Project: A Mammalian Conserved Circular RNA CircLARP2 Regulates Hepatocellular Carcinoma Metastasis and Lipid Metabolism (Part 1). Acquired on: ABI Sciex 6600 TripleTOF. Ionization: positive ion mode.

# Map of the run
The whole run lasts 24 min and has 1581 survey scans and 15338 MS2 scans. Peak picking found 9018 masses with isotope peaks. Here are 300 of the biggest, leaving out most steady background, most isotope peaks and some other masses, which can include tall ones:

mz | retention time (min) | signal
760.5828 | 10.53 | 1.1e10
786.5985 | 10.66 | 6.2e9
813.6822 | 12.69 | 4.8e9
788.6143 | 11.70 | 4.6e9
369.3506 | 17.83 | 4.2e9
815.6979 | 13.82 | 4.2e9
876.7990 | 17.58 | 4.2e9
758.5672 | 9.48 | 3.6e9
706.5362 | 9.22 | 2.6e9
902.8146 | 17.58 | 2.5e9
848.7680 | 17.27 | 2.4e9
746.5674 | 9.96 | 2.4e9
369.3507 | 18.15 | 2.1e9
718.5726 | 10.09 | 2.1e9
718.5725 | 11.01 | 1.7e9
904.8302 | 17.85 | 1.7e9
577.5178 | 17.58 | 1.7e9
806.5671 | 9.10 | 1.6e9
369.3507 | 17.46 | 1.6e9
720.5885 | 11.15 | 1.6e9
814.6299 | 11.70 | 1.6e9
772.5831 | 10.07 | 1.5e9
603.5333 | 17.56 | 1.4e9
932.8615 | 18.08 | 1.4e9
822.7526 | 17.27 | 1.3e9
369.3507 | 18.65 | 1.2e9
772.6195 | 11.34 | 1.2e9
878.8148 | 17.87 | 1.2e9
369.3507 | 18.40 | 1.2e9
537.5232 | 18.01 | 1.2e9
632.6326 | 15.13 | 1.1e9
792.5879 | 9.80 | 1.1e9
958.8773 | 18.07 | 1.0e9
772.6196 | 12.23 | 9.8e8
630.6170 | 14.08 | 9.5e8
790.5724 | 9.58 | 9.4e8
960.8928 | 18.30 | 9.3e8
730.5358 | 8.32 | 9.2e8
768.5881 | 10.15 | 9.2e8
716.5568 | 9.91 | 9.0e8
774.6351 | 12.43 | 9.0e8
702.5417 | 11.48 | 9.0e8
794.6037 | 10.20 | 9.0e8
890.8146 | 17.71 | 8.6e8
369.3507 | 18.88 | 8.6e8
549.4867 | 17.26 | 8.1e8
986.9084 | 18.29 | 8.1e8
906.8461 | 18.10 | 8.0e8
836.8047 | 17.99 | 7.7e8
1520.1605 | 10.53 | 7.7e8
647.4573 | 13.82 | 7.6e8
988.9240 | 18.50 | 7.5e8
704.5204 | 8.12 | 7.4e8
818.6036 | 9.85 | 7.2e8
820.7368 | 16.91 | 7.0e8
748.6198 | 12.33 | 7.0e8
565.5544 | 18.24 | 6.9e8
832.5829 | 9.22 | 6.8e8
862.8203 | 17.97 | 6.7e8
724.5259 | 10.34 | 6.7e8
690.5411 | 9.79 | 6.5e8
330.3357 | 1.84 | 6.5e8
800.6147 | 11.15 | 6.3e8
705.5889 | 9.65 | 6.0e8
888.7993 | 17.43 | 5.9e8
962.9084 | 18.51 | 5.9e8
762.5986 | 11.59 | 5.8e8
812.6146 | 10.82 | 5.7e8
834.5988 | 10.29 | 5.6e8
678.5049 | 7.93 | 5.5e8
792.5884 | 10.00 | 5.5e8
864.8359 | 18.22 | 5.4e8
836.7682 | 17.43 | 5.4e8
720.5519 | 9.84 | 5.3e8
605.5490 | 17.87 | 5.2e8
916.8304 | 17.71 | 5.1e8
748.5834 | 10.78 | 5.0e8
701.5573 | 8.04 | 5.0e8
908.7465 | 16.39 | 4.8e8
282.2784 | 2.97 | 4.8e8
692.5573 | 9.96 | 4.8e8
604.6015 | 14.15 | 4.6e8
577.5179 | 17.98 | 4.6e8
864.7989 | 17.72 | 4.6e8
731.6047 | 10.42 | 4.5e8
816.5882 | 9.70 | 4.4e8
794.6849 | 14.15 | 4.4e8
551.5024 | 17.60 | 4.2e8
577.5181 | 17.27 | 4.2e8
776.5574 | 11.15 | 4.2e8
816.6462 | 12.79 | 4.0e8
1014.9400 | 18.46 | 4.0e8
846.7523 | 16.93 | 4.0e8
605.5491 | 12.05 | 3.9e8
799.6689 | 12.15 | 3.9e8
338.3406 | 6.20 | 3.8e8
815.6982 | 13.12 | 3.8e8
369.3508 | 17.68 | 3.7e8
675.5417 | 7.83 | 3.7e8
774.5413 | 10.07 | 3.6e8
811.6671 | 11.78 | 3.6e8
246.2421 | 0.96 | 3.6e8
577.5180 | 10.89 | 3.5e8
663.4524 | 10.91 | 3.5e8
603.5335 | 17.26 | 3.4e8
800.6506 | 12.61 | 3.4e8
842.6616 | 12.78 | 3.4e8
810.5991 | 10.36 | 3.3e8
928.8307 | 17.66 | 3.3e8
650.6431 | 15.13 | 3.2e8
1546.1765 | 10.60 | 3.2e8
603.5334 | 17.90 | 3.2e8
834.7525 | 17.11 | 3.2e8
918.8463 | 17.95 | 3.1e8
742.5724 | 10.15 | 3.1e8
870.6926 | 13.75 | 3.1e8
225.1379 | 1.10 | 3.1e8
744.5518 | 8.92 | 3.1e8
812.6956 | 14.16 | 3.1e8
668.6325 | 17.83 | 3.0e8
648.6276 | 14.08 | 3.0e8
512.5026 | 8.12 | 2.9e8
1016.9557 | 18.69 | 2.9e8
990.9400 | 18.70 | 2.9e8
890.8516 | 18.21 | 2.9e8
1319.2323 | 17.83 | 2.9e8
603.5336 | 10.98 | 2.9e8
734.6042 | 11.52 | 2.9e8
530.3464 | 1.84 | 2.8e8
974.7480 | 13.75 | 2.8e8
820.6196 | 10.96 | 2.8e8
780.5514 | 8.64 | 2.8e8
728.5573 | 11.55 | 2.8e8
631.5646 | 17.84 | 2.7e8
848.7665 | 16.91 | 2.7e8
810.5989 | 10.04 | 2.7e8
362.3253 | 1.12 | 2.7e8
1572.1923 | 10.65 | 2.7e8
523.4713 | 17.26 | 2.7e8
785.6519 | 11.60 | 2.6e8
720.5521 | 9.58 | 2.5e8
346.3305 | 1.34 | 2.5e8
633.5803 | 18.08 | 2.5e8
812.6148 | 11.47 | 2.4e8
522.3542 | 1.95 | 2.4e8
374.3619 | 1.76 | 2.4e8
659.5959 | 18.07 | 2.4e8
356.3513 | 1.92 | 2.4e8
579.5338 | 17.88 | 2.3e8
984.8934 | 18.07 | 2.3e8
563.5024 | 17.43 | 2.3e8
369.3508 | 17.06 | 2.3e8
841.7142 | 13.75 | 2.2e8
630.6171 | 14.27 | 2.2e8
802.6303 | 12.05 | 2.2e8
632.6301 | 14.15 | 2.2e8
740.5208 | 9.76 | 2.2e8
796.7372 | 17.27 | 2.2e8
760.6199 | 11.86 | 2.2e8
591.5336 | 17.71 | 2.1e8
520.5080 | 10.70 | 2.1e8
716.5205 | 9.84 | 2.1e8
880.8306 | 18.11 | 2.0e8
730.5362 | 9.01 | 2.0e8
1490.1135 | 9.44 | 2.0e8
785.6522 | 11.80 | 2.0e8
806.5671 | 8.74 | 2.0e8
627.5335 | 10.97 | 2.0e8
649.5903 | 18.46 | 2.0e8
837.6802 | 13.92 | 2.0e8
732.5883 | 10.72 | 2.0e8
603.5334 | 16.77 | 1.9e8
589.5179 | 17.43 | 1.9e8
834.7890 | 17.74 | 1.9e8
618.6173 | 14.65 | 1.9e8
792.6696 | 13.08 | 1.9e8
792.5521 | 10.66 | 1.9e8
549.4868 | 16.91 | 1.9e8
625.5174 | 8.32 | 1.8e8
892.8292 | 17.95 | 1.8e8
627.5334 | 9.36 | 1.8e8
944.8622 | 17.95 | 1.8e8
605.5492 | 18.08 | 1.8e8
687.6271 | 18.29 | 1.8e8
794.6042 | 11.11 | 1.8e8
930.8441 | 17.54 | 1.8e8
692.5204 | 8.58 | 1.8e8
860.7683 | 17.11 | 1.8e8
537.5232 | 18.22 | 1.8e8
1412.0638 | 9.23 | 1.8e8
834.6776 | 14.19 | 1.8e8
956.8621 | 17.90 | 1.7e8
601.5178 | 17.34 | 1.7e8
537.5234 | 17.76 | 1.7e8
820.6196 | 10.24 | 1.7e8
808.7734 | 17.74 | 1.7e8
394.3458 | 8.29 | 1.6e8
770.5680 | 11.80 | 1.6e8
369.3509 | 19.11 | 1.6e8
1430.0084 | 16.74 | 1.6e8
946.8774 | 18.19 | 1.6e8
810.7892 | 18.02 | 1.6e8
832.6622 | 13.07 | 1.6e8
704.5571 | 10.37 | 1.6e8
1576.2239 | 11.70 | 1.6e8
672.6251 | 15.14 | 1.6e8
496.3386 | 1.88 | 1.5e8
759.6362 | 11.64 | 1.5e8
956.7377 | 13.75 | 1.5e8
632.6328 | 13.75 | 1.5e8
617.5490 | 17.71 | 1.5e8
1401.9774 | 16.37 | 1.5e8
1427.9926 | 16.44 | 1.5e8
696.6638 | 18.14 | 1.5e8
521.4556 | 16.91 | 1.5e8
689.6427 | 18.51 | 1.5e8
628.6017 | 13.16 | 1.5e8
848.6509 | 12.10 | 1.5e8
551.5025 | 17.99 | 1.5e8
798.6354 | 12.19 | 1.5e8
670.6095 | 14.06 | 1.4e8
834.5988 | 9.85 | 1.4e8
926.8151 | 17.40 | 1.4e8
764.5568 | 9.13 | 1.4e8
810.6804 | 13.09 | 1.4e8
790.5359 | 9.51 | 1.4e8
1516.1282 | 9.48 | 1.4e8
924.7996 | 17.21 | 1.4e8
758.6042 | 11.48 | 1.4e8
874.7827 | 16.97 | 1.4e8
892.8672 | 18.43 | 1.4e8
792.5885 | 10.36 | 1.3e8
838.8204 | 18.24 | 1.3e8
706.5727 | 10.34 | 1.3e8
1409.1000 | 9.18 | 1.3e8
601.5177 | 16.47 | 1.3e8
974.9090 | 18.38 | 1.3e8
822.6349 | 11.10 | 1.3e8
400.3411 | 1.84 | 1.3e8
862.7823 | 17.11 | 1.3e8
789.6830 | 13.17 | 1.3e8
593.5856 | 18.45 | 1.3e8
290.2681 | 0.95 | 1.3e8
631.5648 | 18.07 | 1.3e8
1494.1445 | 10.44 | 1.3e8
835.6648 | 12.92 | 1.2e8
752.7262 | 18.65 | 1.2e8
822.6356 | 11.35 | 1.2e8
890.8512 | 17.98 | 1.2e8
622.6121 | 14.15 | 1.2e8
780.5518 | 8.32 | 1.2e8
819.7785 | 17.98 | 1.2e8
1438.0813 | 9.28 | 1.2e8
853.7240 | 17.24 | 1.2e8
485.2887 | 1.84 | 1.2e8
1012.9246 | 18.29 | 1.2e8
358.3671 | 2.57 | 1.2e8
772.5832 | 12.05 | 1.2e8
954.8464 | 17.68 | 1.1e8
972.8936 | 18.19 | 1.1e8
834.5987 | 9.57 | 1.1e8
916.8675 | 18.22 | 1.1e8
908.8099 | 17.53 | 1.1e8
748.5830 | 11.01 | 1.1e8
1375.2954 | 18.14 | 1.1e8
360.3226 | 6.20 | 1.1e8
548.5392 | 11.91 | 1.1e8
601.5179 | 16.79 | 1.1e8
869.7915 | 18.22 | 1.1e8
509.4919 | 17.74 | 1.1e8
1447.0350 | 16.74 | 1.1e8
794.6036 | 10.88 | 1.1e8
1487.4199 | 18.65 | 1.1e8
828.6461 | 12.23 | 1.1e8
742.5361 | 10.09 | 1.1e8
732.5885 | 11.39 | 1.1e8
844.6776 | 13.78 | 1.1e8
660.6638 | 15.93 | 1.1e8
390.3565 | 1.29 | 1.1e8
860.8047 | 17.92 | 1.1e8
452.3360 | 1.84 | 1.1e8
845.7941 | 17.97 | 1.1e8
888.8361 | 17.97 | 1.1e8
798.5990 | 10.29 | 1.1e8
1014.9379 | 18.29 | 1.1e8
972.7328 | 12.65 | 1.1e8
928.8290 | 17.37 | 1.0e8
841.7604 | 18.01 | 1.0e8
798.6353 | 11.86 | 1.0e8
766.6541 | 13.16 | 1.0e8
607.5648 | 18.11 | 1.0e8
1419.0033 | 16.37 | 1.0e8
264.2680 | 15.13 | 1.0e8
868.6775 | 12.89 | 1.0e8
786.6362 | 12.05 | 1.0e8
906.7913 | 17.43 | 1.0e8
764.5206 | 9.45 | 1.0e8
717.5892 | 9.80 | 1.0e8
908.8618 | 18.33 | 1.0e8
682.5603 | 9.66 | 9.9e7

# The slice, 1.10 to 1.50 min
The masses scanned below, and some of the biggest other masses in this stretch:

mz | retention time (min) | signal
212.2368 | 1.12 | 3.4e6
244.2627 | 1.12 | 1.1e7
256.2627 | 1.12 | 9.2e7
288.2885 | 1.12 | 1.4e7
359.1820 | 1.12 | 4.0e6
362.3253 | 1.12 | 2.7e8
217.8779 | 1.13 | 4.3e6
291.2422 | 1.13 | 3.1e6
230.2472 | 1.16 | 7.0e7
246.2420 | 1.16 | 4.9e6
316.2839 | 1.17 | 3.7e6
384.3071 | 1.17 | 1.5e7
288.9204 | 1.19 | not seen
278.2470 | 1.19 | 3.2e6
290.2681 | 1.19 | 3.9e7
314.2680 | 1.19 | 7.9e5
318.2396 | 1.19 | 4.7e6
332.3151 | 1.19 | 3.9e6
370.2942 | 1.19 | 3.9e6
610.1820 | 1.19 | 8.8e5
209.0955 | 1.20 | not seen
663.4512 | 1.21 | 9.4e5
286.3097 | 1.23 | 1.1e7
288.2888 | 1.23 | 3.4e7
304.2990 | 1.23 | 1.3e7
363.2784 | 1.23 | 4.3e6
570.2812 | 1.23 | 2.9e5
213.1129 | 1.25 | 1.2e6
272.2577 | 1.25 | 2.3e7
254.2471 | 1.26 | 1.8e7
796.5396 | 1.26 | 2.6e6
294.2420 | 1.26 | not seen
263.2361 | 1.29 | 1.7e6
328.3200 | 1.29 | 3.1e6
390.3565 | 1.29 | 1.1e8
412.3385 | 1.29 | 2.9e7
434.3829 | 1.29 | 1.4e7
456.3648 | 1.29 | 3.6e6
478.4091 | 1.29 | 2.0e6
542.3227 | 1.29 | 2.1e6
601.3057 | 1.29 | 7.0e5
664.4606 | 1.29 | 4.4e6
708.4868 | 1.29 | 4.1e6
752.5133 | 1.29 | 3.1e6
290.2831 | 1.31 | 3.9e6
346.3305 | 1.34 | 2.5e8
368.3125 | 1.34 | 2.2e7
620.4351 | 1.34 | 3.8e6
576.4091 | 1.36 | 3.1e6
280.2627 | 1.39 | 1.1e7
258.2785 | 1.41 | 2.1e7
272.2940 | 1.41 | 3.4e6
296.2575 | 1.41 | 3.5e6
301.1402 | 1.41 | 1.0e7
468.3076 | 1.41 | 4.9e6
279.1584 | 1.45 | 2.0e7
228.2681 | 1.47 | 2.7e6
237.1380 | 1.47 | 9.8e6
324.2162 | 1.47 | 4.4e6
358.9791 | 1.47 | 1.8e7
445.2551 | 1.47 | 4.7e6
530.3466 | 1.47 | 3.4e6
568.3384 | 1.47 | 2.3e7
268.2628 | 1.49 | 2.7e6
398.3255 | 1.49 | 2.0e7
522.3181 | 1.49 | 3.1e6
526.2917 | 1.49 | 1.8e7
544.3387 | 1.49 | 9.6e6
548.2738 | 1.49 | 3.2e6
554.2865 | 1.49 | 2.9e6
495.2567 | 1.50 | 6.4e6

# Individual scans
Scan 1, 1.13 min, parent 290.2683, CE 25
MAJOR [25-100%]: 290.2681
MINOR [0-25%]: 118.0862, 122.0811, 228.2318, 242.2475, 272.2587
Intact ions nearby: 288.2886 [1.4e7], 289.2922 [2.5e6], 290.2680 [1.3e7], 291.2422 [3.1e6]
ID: C16H36NO3+; most likely C16H35NO3 as [M+H]+. No structure assigned. (p = 0.80).
Assigned peaks:
  118.0862 = C5H12NO2+
  122.0811 = C4H12NO3+
  228.2318 = C14H30NO+ loss of C2H6O2
  242.2475 = C15H32NO+ loss of CH4O2
  272.2587 = C16H34NO2+ loss of H2O
  290.2681 = precursor

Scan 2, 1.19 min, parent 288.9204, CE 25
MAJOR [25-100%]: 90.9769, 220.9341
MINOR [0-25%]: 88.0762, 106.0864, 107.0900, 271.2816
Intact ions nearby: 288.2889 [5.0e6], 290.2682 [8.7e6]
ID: Reads as inorganic or metal-containing ion. (p = 0.80)

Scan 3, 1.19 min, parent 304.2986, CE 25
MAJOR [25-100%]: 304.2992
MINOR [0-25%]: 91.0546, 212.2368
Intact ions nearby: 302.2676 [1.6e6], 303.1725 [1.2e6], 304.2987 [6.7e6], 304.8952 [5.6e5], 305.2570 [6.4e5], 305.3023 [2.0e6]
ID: [M]+ of C21H38N: Benzododecinium, CCCCCCCCCCCC[N+](C)(C)Cc1ccccc1, or an isomer much like it. (p = 0.97).
Assigned peaks:
  91.0546 = C7H7+
  212.2368 = C14H30N+ loss of C7H8
  304.2992 = precursor

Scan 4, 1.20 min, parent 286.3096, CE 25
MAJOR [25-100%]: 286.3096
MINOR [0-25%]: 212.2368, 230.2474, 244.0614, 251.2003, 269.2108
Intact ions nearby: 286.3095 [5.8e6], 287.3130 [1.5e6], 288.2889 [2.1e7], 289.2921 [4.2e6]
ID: Ion formula probably C18H40NO+. (p = 0.65).
Assigned peaks:
  212.2368 = C14H30N+ loss of C4H10O
  230.2474 = C14H32NO+ loss of C4H8
  286.3096 = precursor

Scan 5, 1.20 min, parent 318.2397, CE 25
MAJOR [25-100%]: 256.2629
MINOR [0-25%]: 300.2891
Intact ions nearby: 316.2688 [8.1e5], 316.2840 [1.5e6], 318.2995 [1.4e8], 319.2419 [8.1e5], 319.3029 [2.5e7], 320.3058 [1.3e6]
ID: The ion is C18H33NNaO2+. Another ion of the same compound would help confirm this. The spectrum may be mixed.

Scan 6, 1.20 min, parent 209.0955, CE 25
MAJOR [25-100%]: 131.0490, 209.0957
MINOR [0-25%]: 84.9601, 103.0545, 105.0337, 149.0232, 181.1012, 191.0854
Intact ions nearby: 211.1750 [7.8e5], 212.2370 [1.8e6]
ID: [M+H]+ of C15H12O: Chalcone, O=C(C=Cc1ccccc1)c1ccccc1. (p = 0.96).
Chance of each structure for C15H12O [M+H]+:
  Chalcone, O=C(C=Cc1ccccc1)c1ccccc1 (96%)
  none of these (4%)
Assigned peaks:
  103.0545 = C8H7+
  105.0337 = C7H5O+ benzoyl
  131.0490 = C9H7O+ loss of C6H6
  181.1012 = C14H13+ loss of CO
  191.0854 = C15H11+ loss of H2O
  209.0957 = precursor

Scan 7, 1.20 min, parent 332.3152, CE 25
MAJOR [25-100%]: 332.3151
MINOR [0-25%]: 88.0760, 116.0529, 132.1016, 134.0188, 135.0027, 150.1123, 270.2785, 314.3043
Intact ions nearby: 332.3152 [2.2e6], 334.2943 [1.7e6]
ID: C19H42NO3+; most likely C19H41NO3 as [M+H]+. No structure assigned. (p = 0.80).
Chance of each structure for C19H41NO3 [M+H]+:
  CCCCCCCCCCCCCN(CCO)CCOCCO (in silico) (20%)
  none of these (80%)
Assigned peaks:
  88.0760 = C4H10NO+
  132.1016 = C6H14NO2+
  150.1123 = C6H16NO3+
  270.2785 = C17H36NO+ loss of C2H6O2
  332.3151 = precursor

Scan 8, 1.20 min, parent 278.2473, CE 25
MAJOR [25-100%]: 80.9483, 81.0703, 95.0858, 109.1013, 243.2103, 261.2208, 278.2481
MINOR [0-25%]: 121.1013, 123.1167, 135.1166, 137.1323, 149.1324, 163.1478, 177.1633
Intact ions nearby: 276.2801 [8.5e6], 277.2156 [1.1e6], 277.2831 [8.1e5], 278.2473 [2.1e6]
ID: The ion is C18H32NO+. (p = 0.96).
Assigned peaks:
  81.0703 = C6H9+
  95.0858 = C7H11+
  109.1013 = C8H13+
  121.1013 = C9H13+
  123.1167 = C9H15+
  135.1166 = C10H15+
  137.1323 = C10H17+
  149.1324 = C11H17+
  163.1478 = C12H19+
  177.1633 = C13H21+
  243.2103 = C18H27+ loss of H2O + NH3
  261.2208 = C18H29O+ loss of NH3
  278.2481 = precursor

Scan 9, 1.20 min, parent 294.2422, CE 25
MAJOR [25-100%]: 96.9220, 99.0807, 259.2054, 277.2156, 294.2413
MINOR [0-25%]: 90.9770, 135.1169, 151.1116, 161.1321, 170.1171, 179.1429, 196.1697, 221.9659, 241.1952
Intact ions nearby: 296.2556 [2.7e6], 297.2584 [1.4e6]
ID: The ion is C18H32NO2+. A better scan would help confirm this. (p = 0.98).
Assigned peaks:
  99.0807 = C6H11O+
  135.1169 = C10H15+
  151.1116 = C10H15O+
  161.1321 = C12H17+
  170.1171 = C9H16NO2+
  179.1429 = C12H19O+
  196.1697 = C12H22NO+ loss of C6H10O
  241.1952 = C18H25+ loss of 2 H2O + NH3
  259.2054 = C18H27O+ loss of H2O + NH3
  277.2156 = C18H29O2+ loss of NH3
  294.2413 = precursor

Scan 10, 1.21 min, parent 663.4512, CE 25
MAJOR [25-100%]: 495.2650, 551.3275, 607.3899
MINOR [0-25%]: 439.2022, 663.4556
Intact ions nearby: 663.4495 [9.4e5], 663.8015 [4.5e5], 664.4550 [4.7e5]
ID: [M+H]+ of Tris(2,4-di-tert-butylphenyl)phosphate (C42H63O4P); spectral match. c1cc(OP(=O)(Oc2ccc(C(C)(C)C)cc2C(C)(C)C)Oc2ccc(C(C)(C)C)cc2C(C)(C)C)c(C(C)(C)C)cc1C(C)(C)C.
Assigned peaks:
  439.2022 = C26H32O4P+
  495.2650 = C30H40O4P+
  551.3275 = C34H48O4P+
  607.3899 = C38H56O4P+ loss of C4H8
  663.4556 = precursor

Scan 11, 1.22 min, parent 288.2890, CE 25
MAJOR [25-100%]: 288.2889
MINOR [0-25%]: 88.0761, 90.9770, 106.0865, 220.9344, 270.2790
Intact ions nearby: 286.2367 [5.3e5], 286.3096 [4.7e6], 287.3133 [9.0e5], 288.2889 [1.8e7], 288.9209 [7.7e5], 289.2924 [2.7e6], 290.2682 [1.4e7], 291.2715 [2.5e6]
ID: Ion formula probably C17H38NO2+. (p = 0.77).
Assigned peaks:
  270.2790 = C17H36NO+ loss of H2O
  288.2889 = precursor

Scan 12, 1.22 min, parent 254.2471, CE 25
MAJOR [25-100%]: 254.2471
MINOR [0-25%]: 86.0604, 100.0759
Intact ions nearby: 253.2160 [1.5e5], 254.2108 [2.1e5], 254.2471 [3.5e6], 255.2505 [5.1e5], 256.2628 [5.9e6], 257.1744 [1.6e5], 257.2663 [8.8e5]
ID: The ion is C16H32NO+. (p = 0.99).
Assigned peaks:
  86.0604 = C4H8NO+
  100.0759 = C5H10NO+
  254.2471 = precursor

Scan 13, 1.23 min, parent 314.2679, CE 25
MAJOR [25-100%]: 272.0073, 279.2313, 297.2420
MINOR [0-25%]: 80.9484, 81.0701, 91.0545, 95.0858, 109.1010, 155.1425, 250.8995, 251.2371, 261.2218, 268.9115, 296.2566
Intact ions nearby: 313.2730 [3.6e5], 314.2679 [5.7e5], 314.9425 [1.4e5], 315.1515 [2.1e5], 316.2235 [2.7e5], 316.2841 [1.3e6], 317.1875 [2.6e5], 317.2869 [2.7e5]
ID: Ion formula probably C18H36NO3+. Another ion of the same compound would help confirm this. (p = 0.83).
Assigned peaks:
  81.0701 = C6H9+
  91.0545 = C7H7+
  95.0858 = C7H11+
  109.1010 = C8H13+
  155.1425 = C10H19O+
  251.2371 = C17H31O+ loss of CH5NO2
  261.2218 = C18H29O+ loss of 2 H2O + NH3
  279.2313 = C18H31O2+ loss of H2O + NH3
  297.2420 = C18H33O3+ loss of NH3

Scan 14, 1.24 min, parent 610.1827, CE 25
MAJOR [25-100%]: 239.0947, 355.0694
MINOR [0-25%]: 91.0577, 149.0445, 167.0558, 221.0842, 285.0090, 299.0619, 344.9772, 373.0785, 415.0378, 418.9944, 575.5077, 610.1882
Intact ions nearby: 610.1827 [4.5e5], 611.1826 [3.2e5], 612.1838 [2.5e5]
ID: Reads as siloxane background ion. (p = 0.95)

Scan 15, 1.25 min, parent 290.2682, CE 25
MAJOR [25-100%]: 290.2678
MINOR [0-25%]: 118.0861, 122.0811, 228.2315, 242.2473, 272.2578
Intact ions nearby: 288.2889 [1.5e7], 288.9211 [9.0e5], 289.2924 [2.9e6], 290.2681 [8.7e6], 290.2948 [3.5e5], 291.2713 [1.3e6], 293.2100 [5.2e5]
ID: C16H36NO3+; most likely C16H35NO3 as [M+H]+. No structure assigned. (p = 0.72).
Assigned peaks:
  118.0861 = C5H12NO2+
  122.0811 = C4H12NO3+
  228.2315 = C14H30NO+ loss of C2H6O2
  242.2473 = C15H32NO+ loss of CH4O2
  272.2578 = C16H34NO2+ loss of H2O
  290.2678 = precursor

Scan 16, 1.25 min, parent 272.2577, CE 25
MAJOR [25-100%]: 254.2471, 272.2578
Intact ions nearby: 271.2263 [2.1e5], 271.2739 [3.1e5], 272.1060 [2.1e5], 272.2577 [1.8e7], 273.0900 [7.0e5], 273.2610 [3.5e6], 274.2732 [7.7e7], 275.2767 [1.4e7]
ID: The ion is C16H34NO2+.

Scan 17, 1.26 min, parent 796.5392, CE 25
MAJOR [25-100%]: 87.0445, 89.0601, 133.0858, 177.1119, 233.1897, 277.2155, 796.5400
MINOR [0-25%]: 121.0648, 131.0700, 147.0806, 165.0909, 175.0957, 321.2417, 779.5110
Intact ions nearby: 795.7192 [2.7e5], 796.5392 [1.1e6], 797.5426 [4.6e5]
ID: C40H78NO14+; most likely C40H74O14 as [M+NH4]+. No structure assigned. (p = 0.96).
Chance of each structure for C40H74O14 [M+NH4]+:
  Triton X-100.13, CC(C)(C)CC(C)(C)c1ccc(OCCOCCOCCOCCOCCOCCOCCOCCOCCOCCOCCOCCOCCO)cc1 (48%)
  CCCCCCCCc1ccc(OCCOCCOCCOCCOCCOCCOCCOCCOCCOCCOCCOCCOCCO)cc1 (15%)
  none of these (37%)
Assigned peaks:
  87.0445 = C4H7O2+
  89.0601 = C4H9O2+
  121.0648 = C8H9O+
  131.0700 = C6H11O3+
  133.0858 = C6H13O3+
  147.0806 = C10H11O+
  165.0909 = C10H13O2+
  175.0957 = C8H15O4+
  177.1119 = C8H17O4+
  233.1897 = C16H25O+
  277.2155 = C18H29O2+
  321.2417 = C20H33O3+
  796.5400 = precursor

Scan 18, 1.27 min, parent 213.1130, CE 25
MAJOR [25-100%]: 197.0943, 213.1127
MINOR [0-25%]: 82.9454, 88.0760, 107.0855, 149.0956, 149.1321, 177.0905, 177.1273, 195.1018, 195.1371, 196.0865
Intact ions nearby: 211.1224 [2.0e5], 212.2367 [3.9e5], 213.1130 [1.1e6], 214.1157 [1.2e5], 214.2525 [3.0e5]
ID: C12H13N4+; most likely C12H12N4 as [M+H]+. No structure assigned. (p = 0.86).
Chance of each structure for C12H12N4 [M+H]+:
  carbazole-3,6,9-triamine, Nc1ccc2c(c1)c1cc(N)ccc1n2N (12%)
  carbazole-2,7,9-triamine, Nc1ccc2c3ccc(N)cc3n(N)c2c1 (10%)
  5,10-dihydrophenazine-2,8-diamine, Nc1ccc2c(c1)Nc1cc(N)ccc1N2 (5%)
  biphenylene-2,3,6,7-tetramine, Nc1cc2c(cc1N)-c1cc(N)c(N)cc1-2 (5%)
  none of these (68%)
Assigned peaks:
  196.0865 = C12H10N3+ loss of NH3
  197.0943 = C12H11N3+•
  213.1127 = precursor

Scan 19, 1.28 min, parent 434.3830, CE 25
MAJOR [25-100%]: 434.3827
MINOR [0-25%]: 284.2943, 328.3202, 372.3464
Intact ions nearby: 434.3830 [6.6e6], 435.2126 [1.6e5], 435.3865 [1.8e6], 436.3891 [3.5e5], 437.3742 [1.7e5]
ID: C24H52NO5+; most likely C24H51NO5 as [M+H]+. No structure assigned.

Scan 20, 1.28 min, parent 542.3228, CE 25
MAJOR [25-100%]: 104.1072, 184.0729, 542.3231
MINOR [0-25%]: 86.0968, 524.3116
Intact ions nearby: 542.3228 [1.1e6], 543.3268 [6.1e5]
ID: Level 3: LPC 20:5 | C28H48NO7P | [M+H]+.
Assigned peaks:
  86.0968 = C5H12N+
  104.1072 = C5H14NO+
  184.0729 = C5H15NO4P+
  542.3231 = precursor

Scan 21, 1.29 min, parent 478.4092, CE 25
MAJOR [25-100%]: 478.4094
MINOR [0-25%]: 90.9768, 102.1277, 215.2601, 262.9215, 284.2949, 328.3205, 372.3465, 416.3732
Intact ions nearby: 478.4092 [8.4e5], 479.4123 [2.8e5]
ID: Precursor ion composition C26H56NO6+; no structure assigned.
Assigned peaks:
  328.3205 = C20H42NO2+
  372.3465 = C22H46NO3+
  416.3732 = C24H50NO4+ loss of C2H6O2
  478.4094 = precursor

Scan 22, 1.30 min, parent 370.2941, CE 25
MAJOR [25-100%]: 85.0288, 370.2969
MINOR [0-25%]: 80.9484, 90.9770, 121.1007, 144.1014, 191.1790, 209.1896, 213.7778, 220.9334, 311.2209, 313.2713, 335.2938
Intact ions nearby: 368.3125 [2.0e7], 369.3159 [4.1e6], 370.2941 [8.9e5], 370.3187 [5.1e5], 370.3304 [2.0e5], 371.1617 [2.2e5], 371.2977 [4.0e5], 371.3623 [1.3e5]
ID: Level 3: CAR 14:1 | C21H39NO4 | [M+H]+.
Assigned peaks:
  85.0288 = C4H5O2+
  191.1790 = C14H23+
  209.1896 = C14H25O+
  370.2969 = precursor

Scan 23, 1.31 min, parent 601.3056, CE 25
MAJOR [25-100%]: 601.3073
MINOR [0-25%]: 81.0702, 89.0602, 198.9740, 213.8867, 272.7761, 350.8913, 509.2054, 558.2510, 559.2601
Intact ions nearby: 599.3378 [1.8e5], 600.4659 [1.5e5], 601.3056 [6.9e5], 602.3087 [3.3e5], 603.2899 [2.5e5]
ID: Precursor loses C3H6 to 559.2601. By mass alone: 89.0602 C4H9O2+, 81.0702 C6H9+. No formula scored well. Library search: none.

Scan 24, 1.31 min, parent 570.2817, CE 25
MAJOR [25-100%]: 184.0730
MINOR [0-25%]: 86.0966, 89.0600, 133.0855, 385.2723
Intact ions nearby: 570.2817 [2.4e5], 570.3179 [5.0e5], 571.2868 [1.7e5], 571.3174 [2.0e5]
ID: Tentative formulas, best first: C33H41NNaO6+ 0.08. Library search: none. The spectrum may be mixed.

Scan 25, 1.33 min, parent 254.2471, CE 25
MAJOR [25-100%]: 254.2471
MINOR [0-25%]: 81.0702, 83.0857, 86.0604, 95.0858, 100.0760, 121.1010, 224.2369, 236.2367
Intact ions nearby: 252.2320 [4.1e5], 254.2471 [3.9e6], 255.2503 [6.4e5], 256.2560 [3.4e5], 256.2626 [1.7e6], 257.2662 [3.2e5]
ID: The ion is C16H32NO+. May be an in-source fragment. (p = 0.98).
Assigned peaks:
  81.0702 = C6H9+
  83.0857 = C6H11+
  86.0604 = C4H8NO+
  95.0858 = C7H11+
  100.0760 = C5H10NO+
  121.1010 = C9H13+
  224.2369 = C15H30N+ loss of CH2O
  236.2367 = C16H30N+ loss of H2O
  254.2471 = precursor

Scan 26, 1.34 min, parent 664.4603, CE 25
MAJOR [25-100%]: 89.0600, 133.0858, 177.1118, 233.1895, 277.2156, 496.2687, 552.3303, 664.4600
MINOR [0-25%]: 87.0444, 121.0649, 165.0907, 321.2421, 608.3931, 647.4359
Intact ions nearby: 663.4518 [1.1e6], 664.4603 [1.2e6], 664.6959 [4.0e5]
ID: C34H66NO11+; most likely C34H62O11 as [M+NH4]+. No structure assigned. (p = 0.96).
Chance of each structure for C34H62O11 [M+NH4]+:
  Oxtoxynol-10, CC(C)(C)CC(C)(C)c1ccc(OCCOCCOCCOCCOCCOCCOCCOCCOCCOCCO)cc1 (48%)
  CCCCCCCCc1ccc(OCCOCCOCCOCCOCCOCCOCCOCCOCCOCCO)cc1 (10%)
  none of these (42%)
Assigned peaks:
  87.0444 = C4H7O2+
  89.0600 = C4H9O2+
  121.0649 = C8H9O+
  133.0858 = C6H13O3+
  165.0907 = C10H13O2+
  177.1118 = C8H17O4+
  233.1895 = C16H25O+
  277.2156 = C18H29O2+
  321.2421 = C20H33O3+
  647.4359 = C34H63O11+ loss of NH3
  664.4600 = precursor

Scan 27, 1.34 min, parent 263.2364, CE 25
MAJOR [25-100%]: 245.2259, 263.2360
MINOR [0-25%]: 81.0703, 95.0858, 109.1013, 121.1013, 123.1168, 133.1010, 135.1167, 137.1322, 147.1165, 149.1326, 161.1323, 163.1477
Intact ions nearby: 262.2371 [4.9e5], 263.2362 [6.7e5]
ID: The ion is C18H31O+. (p = 1.00).
Assigned peaks:
  81.0703 = C6H9+
  95.0858 = C7H11+
  109.1013 = C8H13+
  121.1013 = C9H13+
  123.1168 = C9H15+
  133.1010 = C10H13+
  135.1167 = C10H15+
  137.1322 = C10H17+
  147.1165 = C11H15+
  149.1326 = C11H17+
  161.1323 = C12H17+
  163.1477 = C12H19+
  245.2259 = C18H29+ loss of H2O
  263.2360 = precursor

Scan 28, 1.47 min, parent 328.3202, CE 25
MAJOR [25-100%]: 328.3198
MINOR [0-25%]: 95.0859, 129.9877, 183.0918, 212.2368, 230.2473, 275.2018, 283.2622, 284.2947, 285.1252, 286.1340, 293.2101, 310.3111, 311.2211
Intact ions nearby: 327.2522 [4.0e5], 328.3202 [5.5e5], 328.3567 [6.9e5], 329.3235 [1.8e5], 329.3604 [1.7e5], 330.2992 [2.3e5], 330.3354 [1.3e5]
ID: Elutes with scan 21, whose fragments include this mass, so it may be a piece formed before the scan. Without that clue: The ion is C20H42NO2+. (p = 0.98).
Assigned peaks:
  95.0859 = C7H11+
  212.2368 = C14H30N+
  230.2473 = C14H32NO+ loss of C6H10O
  284.2947 = C18H38NO+ loss of C2H4O
  328.3198 = precursor

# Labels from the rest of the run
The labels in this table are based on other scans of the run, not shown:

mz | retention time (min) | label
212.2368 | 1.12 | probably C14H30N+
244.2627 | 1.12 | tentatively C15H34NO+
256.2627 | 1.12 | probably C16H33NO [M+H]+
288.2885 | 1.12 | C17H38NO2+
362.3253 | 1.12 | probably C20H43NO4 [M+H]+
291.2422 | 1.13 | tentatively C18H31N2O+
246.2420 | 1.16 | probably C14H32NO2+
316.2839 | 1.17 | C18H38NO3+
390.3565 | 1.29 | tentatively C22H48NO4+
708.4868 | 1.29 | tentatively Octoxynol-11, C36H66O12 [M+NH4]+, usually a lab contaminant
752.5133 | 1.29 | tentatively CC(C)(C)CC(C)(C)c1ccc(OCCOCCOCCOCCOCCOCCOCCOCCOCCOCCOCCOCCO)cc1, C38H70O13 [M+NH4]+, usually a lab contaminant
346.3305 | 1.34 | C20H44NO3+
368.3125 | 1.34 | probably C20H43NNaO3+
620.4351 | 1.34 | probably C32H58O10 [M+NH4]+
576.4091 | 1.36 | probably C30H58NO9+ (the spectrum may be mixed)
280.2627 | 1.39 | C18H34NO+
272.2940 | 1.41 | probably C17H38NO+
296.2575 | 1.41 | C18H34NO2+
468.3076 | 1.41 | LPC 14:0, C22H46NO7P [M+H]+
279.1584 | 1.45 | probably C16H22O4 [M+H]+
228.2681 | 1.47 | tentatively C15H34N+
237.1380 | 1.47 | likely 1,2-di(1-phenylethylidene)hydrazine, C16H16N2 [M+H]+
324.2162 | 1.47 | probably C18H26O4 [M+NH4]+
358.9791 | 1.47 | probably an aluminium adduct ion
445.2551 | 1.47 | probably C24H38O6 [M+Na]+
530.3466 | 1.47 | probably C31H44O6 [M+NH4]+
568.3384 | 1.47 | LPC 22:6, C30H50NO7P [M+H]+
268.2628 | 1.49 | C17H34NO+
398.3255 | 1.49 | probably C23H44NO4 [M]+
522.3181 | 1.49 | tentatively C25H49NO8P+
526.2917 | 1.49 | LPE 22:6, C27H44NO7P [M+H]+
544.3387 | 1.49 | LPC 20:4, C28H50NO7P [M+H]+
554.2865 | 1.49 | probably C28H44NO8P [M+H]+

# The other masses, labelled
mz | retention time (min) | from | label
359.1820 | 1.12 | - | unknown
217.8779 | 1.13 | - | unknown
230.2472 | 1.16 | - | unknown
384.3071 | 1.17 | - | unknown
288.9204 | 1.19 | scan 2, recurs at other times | probably an inorganic or metal-containing ion (not in the survey scan, so doubtful) (perhaps background, or a peak's tail)
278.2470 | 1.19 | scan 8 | C18H32NO+
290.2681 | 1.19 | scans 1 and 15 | probably C16H35NO3 [M+H]+
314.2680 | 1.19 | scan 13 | tentatively C18H36NO3+
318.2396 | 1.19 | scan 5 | probably C18H33NNaO2+ (the spectrum may be mixed)
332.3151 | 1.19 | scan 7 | probably C19H41NO3 [M+H]+
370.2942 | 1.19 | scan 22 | CAR 14:1, C21H39NO4 [M+H]+
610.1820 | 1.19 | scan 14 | probably a siloxane background ion
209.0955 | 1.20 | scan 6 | Chalcone, C15H12O [M+H]+ (not in the survey scan, so doubtful)
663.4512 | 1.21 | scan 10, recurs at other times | putatively Tris(2,4-di-tert-butylphenyl)phosphate, C42H63O4P [M+H]+, usually a lab contaminant (perhaps background, or a peak's tail)
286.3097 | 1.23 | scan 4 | tentatively C18H40NO+
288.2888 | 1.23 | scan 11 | tentatively C17H38NO2+
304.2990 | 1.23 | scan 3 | Benzododecinium or an isomer, C21H38N [M]+, usually a lab contaminant
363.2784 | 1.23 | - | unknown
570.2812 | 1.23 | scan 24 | unknown
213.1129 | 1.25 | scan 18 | probably C12H12N4 [M+H]+
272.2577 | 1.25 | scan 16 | probably C16H34NO2+
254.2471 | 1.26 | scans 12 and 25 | C16H32NO+
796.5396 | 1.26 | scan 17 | probably C40H74O14 [M+NH4]+
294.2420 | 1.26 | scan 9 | probably C18H32NO2+ (not in the survey scan, so doubtful)
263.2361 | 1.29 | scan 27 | C18H31O+
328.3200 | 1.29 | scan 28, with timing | C20H42NO2+, probably an in-source fragment of the molecule that gives 478.4091 (C26H56NO6+)
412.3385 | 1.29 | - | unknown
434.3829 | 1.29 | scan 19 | probably C24H51NO5 [M+H]+
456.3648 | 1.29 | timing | probably [M+Na]+ of the molecule that gives 434.3829 (C24H51NO5)
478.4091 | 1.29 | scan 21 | C26H56NO6+
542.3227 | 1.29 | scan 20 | LPC 20:5, C28H48NO7P [M+H]+
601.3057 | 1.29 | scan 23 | unknown
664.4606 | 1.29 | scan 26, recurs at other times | probably C34H62O11 [M+NH4]+ (perhaps background, or a peak's tail)
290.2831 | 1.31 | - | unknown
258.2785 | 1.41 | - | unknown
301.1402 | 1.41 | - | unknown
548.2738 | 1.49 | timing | probably [M+Na]+ of the molecule that gives 526.2917 (LPE 22:6)
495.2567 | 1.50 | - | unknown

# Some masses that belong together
- At 1.29 min, 2 masses probably come from one molecule, C24H51NO5: 434.3829 [M+H]+ and 456.3648 [M+Na]+.
- At 1.49 min, 2 masses probably come from one molecule, LPE 22:6 (C27H44NO7P): 526.2917 [M+H]+ and 548.2738 [M+Na]+.